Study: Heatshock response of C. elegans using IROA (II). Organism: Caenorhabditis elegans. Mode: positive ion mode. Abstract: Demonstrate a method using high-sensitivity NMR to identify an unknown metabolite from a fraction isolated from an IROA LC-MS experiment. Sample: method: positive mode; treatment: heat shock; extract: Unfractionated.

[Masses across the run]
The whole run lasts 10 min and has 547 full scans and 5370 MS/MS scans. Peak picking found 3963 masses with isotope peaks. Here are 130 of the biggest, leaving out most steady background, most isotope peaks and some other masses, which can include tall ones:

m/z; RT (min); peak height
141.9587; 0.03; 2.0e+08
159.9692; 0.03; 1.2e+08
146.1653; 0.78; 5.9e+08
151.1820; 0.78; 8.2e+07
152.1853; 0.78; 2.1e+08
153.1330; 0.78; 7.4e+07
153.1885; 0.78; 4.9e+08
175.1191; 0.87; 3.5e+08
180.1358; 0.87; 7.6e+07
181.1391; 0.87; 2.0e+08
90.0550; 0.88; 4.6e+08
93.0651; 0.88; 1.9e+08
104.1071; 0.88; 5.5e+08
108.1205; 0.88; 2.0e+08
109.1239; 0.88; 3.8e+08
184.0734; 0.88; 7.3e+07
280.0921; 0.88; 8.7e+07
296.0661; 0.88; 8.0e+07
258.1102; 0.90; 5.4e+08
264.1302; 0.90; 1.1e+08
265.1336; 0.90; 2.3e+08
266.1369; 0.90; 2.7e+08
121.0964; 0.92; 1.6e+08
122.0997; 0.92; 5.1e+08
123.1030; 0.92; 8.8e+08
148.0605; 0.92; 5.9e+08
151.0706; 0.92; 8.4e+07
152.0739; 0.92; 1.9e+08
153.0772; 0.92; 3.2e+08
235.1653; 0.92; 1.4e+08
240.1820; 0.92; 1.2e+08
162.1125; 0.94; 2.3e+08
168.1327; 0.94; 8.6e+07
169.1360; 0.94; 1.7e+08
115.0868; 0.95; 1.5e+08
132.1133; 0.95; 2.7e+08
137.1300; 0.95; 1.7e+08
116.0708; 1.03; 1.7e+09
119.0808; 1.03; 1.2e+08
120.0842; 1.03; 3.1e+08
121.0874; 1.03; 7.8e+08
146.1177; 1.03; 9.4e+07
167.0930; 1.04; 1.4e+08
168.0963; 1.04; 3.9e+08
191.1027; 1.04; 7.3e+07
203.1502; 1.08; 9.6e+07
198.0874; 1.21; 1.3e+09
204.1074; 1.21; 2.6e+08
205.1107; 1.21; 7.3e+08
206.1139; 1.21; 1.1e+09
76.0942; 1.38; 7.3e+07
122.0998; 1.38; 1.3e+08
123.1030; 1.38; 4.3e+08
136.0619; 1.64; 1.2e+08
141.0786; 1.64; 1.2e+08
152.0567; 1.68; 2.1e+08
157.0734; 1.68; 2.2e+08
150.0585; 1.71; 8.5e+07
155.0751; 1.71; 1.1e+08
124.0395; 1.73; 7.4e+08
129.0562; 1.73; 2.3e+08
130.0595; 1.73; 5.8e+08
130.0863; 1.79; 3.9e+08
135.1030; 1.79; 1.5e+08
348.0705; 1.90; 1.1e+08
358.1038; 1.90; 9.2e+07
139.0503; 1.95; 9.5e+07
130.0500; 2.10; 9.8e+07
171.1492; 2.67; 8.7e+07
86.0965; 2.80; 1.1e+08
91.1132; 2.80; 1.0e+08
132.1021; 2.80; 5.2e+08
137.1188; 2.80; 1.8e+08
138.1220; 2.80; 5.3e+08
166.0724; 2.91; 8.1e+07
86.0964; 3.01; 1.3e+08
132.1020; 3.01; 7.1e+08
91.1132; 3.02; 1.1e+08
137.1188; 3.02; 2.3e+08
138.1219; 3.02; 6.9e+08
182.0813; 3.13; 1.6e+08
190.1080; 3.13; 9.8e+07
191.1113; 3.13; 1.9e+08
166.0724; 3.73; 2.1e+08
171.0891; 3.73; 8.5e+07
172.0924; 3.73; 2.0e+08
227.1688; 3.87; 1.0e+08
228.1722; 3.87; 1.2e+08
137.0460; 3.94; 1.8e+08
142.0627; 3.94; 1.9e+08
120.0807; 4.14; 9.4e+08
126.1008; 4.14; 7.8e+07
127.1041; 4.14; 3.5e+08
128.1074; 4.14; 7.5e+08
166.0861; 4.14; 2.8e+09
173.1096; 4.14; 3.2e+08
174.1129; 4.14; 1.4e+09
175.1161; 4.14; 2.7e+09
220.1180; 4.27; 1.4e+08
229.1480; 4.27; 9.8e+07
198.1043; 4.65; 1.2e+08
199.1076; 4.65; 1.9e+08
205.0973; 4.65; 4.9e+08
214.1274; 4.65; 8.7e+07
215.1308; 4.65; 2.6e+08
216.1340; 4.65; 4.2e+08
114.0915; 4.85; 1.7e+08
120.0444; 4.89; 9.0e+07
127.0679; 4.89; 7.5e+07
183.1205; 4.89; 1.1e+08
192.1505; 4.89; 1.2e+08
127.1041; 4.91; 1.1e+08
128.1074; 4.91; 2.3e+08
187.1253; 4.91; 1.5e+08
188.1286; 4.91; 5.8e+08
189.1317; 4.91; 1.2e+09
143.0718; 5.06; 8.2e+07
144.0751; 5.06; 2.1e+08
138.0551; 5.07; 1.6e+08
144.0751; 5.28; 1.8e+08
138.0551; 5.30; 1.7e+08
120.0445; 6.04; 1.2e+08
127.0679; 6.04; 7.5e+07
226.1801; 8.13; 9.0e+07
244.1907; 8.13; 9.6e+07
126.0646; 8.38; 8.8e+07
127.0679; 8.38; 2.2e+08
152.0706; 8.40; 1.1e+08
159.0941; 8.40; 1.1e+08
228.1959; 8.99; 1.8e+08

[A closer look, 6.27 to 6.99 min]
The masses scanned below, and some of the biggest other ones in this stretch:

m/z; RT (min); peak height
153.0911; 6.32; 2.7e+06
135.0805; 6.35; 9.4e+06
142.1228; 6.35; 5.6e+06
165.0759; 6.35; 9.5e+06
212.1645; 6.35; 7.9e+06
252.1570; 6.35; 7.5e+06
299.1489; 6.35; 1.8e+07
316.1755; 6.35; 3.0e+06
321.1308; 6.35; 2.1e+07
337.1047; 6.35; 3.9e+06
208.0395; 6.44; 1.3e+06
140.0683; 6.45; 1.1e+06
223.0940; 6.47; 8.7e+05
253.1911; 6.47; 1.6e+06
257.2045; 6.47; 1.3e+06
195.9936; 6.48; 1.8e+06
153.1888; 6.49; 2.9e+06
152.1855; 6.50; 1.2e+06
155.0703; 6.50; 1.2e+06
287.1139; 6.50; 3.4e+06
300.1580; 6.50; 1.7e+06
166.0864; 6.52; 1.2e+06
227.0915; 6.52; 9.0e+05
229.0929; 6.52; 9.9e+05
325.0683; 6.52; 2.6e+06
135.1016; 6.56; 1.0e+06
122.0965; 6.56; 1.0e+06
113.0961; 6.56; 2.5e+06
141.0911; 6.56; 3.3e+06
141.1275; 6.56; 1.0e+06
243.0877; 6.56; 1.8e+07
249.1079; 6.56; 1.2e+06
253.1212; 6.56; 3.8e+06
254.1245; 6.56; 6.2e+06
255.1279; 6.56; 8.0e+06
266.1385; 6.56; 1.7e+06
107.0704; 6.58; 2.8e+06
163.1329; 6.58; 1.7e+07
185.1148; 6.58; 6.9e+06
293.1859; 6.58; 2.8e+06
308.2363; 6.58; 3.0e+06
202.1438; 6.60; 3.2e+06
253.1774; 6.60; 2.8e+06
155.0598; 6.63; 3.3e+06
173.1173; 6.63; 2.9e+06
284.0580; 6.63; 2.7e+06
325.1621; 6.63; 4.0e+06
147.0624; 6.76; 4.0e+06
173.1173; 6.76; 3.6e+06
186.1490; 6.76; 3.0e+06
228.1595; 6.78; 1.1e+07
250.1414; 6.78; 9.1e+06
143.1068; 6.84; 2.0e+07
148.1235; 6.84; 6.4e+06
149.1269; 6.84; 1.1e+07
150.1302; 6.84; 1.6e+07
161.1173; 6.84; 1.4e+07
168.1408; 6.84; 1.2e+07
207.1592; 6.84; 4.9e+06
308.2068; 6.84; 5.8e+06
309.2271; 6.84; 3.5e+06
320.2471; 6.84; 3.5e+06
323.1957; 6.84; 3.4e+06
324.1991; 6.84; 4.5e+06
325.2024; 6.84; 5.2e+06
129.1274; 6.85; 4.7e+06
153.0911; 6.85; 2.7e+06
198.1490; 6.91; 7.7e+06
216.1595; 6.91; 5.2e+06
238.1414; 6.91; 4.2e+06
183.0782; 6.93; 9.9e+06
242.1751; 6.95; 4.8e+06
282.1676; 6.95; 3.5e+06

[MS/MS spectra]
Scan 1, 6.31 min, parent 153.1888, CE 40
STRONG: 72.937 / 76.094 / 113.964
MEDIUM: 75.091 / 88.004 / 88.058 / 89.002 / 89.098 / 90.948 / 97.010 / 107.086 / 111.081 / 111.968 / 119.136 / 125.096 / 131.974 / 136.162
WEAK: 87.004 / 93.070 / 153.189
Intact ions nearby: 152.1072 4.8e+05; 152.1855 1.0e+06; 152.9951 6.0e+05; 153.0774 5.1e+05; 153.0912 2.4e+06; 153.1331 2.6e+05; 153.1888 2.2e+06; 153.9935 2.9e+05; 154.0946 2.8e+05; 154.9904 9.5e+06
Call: No annotation. The spectrum may be mixed.

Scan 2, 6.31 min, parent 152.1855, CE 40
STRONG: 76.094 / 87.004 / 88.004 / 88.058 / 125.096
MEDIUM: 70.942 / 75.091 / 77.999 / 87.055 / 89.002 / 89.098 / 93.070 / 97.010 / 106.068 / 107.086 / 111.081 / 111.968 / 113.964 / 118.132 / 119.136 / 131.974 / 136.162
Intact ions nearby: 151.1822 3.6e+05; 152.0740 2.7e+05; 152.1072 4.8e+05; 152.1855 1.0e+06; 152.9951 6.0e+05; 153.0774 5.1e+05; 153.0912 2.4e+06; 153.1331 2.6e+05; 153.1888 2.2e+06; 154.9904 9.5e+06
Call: No annotation. The spectrum may be mixed.

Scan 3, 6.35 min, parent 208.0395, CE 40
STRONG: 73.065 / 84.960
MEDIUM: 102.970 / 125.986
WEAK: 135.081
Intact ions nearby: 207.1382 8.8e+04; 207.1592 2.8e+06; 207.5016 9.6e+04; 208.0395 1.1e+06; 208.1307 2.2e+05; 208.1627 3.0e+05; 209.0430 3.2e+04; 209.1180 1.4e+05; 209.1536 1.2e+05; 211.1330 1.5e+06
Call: Likely inorganic or metal-containing ion. This scan alone may not settle the call.

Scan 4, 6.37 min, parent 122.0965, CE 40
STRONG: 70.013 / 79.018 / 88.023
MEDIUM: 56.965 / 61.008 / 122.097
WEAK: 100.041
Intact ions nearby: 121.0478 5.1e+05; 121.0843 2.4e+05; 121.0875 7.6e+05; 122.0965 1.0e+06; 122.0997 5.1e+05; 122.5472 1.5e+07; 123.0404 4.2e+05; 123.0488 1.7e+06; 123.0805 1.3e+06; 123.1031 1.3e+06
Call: Best ion formula, uncertain: C8H12N+. The call may need more than this one scan. Much of the strong signal is not assigned to this ion. The spectrum may be mixed.

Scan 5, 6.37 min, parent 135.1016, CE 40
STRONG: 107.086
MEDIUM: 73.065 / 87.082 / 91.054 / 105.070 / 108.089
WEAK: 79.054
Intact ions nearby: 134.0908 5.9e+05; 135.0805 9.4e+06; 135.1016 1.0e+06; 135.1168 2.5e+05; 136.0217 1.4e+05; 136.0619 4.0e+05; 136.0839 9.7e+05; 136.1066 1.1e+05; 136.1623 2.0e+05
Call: Best ion formula, uncertain: C6H15O3+. Much of the strong signal is not assigned to this ion. The spectrum may be mixed.

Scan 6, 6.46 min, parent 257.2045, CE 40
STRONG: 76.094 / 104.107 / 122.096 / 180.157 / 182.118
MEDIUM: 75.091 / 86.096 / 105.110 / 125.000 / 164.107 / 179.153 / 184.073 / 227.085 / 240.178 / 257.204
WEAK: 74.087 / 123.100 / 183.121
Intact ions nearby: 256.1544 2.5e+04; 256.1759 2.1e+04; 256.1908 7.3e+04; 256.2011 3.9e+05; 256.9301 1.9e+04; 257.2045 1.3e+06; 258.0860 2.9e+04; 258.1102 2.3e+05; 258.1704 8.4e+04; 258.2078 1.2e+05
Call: By mass alone: 86.096 C5H12N+.

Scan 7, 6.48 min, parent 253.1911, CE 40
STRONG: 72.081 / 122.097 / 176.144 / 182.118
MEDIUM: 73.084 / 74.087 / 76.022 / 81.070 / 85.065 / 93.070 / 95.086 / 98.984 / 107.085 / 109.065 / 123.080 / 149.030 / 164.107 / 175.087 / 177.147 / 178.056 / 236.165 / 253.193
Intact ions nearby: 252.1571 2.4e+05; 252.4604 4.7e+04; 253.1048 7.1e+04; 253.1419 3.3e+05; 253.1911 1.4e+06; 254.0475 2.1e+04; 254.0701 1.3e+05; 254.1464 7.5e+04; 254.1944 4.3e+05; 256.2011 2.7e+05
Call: Formula candidates: C14H25N2O2+, score 0.72. Assuming C14H25N2O2+: assigned ions: 236.165 C14H22NO2+, 182.118 C10H16NO2+, 176.144 C12H18N+, 164.107 C10H14NO+, 123.080 C8H11O+, 122.097 C8H12N+, 109.065 C7H9O+, 107.085 C8H11+, 95.086 C7H11+, 93.070 C7H9+, 85.065 C5H9O+, 81.070 C6H9+, 72.081 C4H10N+.

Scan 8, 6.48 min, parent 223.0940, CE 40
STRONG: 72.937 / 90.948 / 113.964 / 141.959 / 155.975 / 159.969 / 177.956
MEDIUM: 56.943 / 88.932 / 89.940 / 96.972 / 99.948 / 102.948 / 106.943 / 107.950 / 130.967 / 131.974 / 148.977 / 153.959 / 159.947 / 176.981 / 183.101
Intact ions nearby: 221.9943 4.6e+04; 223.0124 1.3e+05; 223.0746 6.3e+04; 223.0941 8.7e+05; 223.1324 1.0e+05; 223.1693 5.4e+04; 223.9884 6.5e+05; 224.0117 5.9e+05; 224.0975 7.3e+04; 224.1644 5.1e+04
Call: Best ion formula, uncertain: C10H16NaO4+. The call may need more than this one scan. Much of the strong signal is not assigned to this ion.

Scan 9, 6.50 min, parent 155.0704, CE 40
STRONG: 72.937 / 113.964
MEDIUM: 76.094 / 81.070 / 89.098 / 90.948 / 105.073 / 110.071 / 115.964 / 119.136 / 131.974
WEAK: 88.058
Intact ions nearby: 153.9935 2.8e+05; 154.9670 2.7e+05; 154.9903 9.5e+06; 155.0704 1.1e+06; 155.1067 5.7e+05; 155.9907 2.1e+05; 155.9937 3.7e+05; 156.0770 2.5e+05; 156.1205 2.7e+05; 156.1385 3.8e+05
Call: Ion formula C8H11O3+; adduct and structure open. Much of the strong signal is not assigned to this ion. The spectrum may be mixed.

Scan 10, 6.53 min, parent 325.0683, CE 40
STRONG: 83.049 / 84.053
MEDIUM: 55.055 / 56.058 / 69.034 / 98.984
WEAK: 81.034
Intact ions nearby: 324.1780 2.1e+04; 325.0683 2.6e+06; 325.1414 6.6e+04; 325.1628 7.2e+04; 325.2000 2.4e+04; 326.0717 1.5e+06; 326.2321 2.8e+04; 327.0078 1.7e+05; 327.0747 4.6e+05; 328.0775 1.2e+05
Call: By mass alone: 83.049 C5H7O+, 69.034 C4H5O+, 55.055 C4H7+.

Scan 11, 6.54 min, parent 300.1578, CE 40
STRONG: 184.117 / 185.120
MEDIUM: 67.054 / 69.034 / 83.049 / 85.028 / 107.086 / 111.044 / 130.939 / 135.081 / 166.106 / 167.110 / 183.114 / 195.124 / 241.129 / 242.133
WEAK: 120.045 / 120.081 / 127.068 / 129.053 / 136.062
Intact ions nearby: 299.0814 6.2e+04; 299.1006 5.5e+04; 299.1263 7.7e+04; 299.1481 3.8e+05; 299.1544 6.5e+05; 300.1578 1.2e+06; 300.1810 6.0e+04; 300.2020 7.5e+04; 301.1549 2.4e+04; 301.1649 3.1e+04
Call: By mass alone: 135.081 C9H11O+, 111.044 C6H7O2+, 107.086 C8H11+, 85.028 C4H5O2+, 83.049 C5H7O+, 69.034 C4H5O+, 67.054 C5H7+.

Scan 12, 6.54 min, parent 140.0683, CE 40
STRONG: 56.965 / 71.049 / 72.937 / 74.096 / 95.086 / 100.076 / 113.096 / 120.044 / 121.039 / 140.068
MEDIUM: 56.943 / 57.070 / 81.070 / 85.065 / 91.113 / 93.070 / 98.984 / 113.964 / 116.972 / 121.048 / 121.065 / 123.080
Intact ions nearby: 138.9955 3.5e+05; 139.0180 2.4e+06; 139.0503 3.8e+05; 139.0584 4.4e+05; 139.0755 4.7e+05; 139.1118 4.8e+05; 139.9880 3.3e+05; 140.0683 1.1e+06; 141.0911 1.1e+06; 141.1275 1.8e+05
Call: Ion formula C5H11NNaO2+; adduct and structure open. Another ion of the same compound would help confirm this. Much of the strong signal is not assigned to this ion. The spectrum may be mixed.

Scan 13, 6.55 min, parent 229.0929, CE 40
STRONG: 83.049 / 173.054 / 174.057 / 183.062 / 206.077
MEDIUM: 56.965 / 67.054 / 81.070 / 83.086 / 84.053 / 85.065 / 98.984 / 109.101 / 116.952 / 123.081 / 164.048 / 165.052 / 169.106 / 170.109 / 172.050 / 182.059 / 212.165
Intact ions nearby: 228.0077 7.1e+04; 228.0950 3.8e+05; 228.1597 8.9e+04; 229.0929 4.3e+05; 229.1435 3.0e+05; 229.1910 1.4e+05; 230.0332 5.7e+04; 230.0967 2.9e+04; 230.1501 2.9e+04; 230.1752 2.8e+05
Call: By mass alone: 109.101 C8H13+, 85.065 C5H9O+, 83.086 C6H11+, 83.049 C5H7O+, 81.070 C6H9+, 67.054 C5H7+. The spectrum may be mixed.

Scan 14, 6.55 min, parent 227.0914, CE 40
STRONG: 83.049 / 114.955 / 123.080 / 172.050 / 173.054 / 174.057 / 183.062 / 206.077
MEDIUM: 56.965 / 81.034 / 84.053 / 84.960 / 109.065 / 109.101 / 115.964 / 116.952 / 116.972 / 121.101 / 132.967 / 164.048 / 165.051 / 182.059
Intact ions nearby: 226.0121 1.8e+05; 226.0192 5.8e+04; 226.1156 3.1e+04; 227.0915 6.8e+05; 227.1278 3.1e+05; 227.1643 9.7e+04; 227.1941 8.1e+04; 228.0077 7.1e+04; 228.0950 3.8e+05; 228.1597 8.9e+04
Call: Losses from the precursor: C6H10O4 to 81.034. By mass alone: 172.050 C9H6N3O+, 123.080 C8H11O+, 121.101 C9H13+, 109.101 C8H13+, 109.065 C7H9O+, 83.049 C5H7O+, 81.034 C5H5O+.

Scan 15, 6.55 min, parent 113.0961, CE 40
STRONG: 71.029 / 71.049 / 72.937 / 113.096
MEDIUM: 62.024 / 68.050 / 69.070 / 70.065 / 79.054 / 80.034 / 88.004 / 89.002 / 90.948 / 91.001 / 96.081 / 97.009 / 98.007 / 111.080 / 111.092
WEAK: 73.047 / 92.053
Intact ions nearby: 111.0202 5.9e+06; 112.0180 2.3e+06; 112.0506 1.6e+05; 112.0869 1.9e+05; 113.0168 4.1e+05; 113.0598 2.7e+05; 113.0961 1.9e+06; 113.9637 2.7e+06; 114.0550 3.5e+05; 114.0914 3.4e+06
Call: C7H13O+; most likely C7H12O as [M+H]+. No structure assigned. Much of the strong signal is not assigned to this ion.

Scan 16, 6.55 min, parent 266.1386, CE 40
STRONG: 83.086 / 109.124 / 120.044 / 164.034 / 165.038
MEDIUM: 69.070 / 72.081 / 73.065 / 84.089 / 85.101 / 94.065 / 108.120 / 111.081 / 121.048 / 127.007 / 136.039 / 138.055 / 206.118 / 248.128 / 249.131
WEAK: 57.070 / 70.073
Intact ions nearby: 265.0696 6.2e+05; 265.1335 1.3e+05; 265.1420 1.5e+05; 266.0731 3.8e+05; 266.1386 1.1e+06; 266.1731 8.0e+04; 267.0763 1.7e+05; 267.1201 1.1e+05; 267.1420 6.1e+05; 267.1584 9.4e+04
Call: Losses from the precursor: H2O to 248.128. By mass alone: 138.055 C7H8NO2+, 111.081 C7H11O+, 94.065 C6H8N+, 85.101 C6H13+, 83.086 C6H11+, 73.065 C4H9O+, 72.081 C4H10N+, 69.070 C5H9+.

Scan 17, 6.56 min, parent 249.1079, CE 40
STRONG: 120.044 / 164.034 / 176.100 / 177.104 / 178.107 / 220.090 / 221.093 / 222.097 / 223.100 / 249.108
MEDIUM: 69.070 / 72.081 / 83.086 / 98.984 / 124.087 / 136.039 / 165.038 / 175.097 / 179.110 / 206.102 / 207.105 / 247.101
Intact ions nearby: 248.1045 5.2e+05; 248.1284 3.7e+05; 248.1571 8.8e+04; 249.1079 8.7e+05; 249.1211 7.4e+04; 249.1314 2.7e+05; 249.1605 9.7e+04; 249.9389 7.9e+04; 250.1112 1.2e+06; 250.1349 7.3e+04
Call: Losses from the precursor: HCN to 222.097, HNCO to 206.102. By mass alone: 124.087 C6H10N3+, 83.086 C6H11+, 72.081 C4H10N+, 69.070 C5H9+.

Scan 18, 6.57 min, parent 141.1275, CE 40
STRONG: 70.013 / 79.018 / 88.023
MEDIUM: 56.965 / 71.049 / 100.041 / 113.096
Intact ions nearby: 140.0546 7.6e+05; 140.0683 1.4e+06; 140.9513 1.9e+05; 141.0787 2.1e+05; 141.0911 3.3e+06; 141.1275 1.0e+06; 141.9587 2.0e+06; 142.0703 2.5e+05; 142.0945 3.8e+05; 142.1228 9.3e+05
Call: C9H17O+; most likely C9H16O as [M+H]+. No structure assigned. Much of the strong signal is not assigned to this ion. The spectrum may be mixed.

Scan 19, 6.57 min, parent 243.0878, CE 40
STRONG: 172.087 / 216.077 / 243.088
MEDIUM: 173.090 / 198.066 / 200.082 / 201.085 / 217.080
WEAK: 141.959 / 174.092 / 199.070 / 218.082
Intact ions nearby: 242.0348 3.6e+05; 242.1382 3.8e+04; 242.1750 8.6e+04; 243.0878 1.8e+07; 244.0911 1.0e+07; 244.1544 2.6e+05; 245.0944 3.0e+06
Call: Level 2: lumichrome | C12H10N4O2 | [M+H]+ | Cc1cc2nc3nc(O)nc(O)c3nc2cc1C.
Assigned peaks:
243.088 precursor
216.077 C11H10N3O2+ (loss of HCN)
200.082 C11H10N3O+ (loss of HNCO)
198.066 C11H8N3O+ (loss of CH3NO)
172.087 C10H10N3+ (loss of C2HNO2)

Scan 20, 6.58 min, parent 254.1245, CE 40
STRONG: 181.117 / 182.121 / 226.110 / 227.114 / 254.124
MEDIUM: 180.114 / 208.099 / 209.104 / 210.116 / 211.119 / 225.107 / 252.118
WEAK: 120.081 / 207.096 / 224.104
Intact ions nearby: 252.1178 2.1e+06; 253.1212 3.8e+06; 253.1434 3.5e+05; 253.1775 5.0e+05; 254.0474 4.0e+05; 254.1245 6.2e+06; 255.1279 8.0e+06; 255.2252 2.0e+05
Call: Losses from the precursor: HCN to 227.114, HNCO to 211.119, CH3NO to 209.104.

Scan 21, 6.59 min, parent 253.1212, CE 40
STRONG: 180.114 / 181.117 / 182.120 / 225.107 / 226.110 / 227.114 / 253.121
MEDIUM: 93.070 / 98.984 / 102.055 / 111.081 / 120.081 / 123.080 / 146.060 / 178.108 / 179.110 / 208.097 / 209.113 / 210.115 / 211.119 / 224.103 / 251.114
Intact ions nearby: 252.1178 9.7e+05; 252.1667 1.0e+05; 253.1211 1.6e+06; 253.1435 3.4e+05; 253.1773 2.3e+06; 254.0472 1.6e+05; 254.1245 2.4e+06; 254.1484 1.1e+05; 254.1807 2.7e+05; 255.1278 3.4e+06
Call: Losses from the precursor: HCN to 226.110. By mass alone: 123.080 C8H11O+, 120.081 C8H10N+, 111.081 C7H11O+, 102.055 C4H8NO2+, 93.070 C7H9+. Often a marker: 120.081 (phenylalanine immonium); isomers are possible. The spectrum may be mixed.

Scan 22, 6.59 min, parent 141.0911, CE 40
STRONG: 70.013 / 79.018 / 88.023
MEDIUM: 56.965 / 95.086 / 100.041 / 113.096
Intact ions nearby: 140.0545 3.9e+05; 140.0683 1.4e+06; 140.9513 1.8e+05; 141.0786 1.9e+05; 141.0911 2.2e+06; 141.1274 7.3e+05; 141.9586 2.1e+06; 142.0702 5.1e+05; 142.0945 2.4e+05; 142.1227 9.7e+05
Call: C8H13O2+; most likely C8H12O2 as [M+H]+. No structure assigned.
Chance of each structure for C8H12O2 [M+H]+:
2E,5-Hexadienyl acetate, C=CCC=CCOC(C)=O (13%)
not listed (87%)
Assigned peaks:
113.096 C7H13O+ (loss of CO)
95.086 C7H11+ (loss of CH2O2)
79.018 C5H3O+

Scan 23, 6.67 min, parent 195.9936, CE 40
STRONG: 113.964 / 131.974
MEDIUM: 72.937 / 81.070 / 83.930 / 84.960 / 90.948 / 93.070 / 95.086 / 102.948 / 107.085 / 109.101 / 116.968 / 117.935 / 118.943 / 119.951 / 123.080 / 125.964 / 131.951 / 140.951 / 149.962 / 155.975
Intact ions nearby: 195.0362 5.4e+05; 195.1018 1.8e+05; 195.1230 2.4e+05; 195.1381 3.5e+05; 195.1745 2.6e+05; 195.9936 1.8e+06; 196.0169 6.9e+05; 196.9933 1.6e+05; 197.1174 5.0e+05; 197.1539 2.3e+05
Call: Likely inorganic or metal-containing ion.

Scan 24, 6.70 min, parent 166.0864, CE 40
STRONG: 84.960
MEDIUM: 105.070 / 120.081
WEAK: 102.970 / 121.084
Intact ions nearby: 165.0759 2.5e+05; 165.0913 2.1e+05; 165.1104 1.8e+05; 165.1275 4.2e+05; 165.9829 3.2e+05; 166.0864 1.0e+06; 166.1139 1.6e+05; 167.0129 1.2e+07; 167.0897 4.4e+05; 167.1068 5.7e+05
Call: Losses from the precursor: CH2O2 to 120.081. By mass alone: 120.081 C8H10N+, 105.070 C8H9+.

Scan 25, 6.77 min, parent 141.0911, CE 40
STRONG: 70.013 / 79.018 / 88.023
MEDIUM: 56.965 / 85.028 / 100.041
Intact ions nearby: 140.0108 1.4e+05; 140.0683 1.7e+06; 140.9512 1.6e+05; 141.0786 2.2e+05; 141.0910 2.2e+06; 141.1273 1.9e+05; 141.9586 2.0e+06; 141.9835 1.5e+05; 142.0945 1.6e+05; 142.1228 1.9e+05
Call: C8H13O2+; most likely C8H12O2 as [M+H]+. No structure assigned.
Chance of each structure for C8H12O2 [M+H]+:
2E,5-Hexadienyl acetate, C=CCC=CCOC(C)=O (13%)
not listed (87%)
Assigned peaks:
85.028 C4H5O2+ (loss of C4H8)
79.018 C5H3O+

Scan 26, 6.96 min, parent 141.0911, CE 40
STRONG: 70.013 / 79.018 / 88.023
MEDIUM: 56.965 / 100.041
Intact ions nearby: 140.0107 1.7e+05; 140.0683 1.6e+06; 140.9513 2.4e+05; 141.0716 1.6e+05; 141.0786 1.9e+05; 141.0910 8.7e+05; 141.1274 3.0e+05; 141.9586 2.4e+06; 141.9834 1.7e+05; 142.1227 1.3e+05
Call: C8H13O2+; most likely C8H12O2 as [M+H]+. No structure assigned.
Chance of each structure for C8H12O2 [M+H]+:
2E,5-Hexadienyl acetate, C=CCC=CCOC(C)=O (13%)
not listed (87%)
Assigned peaks:
79.018 C5H3O+

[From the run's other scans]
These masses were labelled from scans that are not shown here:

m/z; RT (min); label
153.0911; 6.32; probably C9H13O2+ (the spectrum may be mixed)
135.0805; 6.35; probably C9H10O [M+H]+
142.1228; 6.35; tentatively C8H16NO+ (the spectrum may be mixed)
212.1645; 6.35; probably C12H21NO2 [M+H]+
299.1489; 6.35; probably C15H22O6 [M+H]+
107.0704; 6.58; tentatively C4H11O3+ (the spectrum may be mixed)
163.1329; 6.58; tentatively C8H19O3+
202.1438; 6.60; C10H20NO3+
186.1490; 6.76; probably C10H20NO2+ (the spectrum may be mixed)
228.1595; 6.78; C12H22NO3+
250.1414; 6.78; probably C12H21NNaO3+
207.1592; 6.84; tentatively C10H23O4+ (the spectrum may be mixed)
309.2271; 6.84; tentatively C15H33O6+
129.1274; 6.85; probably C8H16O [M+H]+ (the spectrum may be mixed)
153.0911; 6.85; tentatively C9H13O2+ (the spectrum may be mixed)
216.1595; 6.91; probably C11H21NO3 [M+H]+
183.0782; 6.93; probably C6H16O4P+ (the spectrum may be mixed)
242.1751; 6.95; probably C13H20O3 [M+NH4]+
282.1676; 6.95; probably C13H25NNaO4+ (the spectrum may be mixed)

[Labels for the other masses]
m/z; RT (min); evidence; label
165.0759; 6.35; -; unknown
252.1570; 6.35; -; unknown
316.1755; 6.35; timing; probably [M+NH4]+ of the molecule that gives 299.1489 (C15H22O6)
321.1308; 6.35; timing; probably [M+Na]+ of the molecule that gives 299.1489 (C15H22O6)
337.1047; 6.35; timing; probably [M+K]+ of the molecule that gives 299.1489 (C15H22O6)
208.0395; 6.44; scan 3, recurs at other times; probably an inorganic or metal-containing ion (perhaps background, or a peak's tail)
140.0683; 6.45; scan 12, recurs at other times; probably C5H11NNaO2+ (the spectrum may be mixed) (perhaps background, or a peak's tail)
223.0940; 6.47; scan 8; tentatively C10H16NaO4+ (the spectrum may be mixed)
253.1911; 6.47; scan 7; unknown
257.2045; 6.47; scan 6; unknown
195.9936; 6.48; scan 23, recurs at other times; probably an inorganic or metal-containing ion (perhaps background, or a peak's tail)
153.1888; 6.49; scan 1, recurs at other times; unknown (perhaps background, or a peak's tail)
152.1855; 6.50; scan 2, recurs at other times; unknown (perhaps background, or a peak's tail)
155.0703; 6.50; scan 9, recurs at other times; probably C8H11O3+ (the spectrum may be mixed) (perhaps background, or a peak's tail)
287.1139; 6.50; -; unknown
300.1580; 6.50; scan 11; unknown
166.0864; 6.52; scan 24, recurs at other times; unknown (perhaps background, or a peak's tail)
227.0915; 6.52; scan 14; unknown
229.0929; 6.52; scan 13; unknown
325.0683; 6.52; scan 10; unknown
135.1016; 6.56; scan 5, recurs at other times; tentatively C6H15O3+ (the spectrum may be mixed) (perhaps background, or a peak's tail)
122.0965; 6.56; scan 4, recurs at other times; tentatively C8H12N+ (the spectrum may be mixed) (perhaps background, or a peak's tail)
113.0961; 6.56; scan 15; probably C7H12O [M+H]+ (the spectrum may be mixed)
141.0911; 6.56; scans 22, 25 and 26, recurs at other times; probably C8H12O2 [M+H]+ (perhaps background, or a peak's tail)
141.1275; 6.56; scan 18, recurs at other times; probably C9H16O [M+H]+ (the spectrum may be mixed) (perhaps background, or a peak's tail)
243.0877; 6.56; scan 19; putatively lumichrome, C12H10N4O2 [M+H]+
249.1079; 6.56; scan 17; unknown
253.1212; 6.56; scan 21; unknown
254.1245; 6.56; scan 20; unknown
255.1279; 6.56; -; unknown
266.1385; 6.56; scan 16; unknown
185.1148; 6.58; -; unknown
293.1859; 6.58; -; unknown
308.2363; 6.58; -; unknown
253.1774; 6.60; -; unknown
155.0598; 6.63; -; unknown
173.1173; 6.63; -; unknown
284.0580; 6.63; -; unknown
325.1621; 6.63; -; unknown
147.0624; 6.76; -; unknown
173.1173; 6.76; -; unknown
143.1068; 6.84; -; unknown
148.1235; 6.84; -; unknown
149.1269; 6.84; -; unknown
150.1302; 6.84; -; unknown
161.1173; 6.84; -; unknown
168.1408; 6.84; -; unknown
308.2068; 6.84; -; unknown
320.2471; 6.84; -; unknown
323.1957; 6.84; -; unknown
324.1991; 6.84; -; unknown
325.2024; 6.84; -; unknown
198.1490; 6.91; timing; probably [M+H-H2O]+ of the molecule that gives 216.1595 (C11H21NO3)
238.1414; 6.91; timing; probably [M+Na]+ of the molecule that gives 216.1595 (C11H21NO3)

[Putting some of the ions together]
- At 6.35 min, 4 masses probably come from one molecule, C15H22O6: 299.1489 [M+H]+, 321.1308 [M+Na]+, 316.1755 [M+NH4]+ and 337.1047 [M+K]+.
- At 6.91 min, 3 masses probably come from one molecule, C11H21NO3: 216.1595 [M+H]+, 238.1414 [M+Na]+ and 198.1490 [M+H-H2O]+.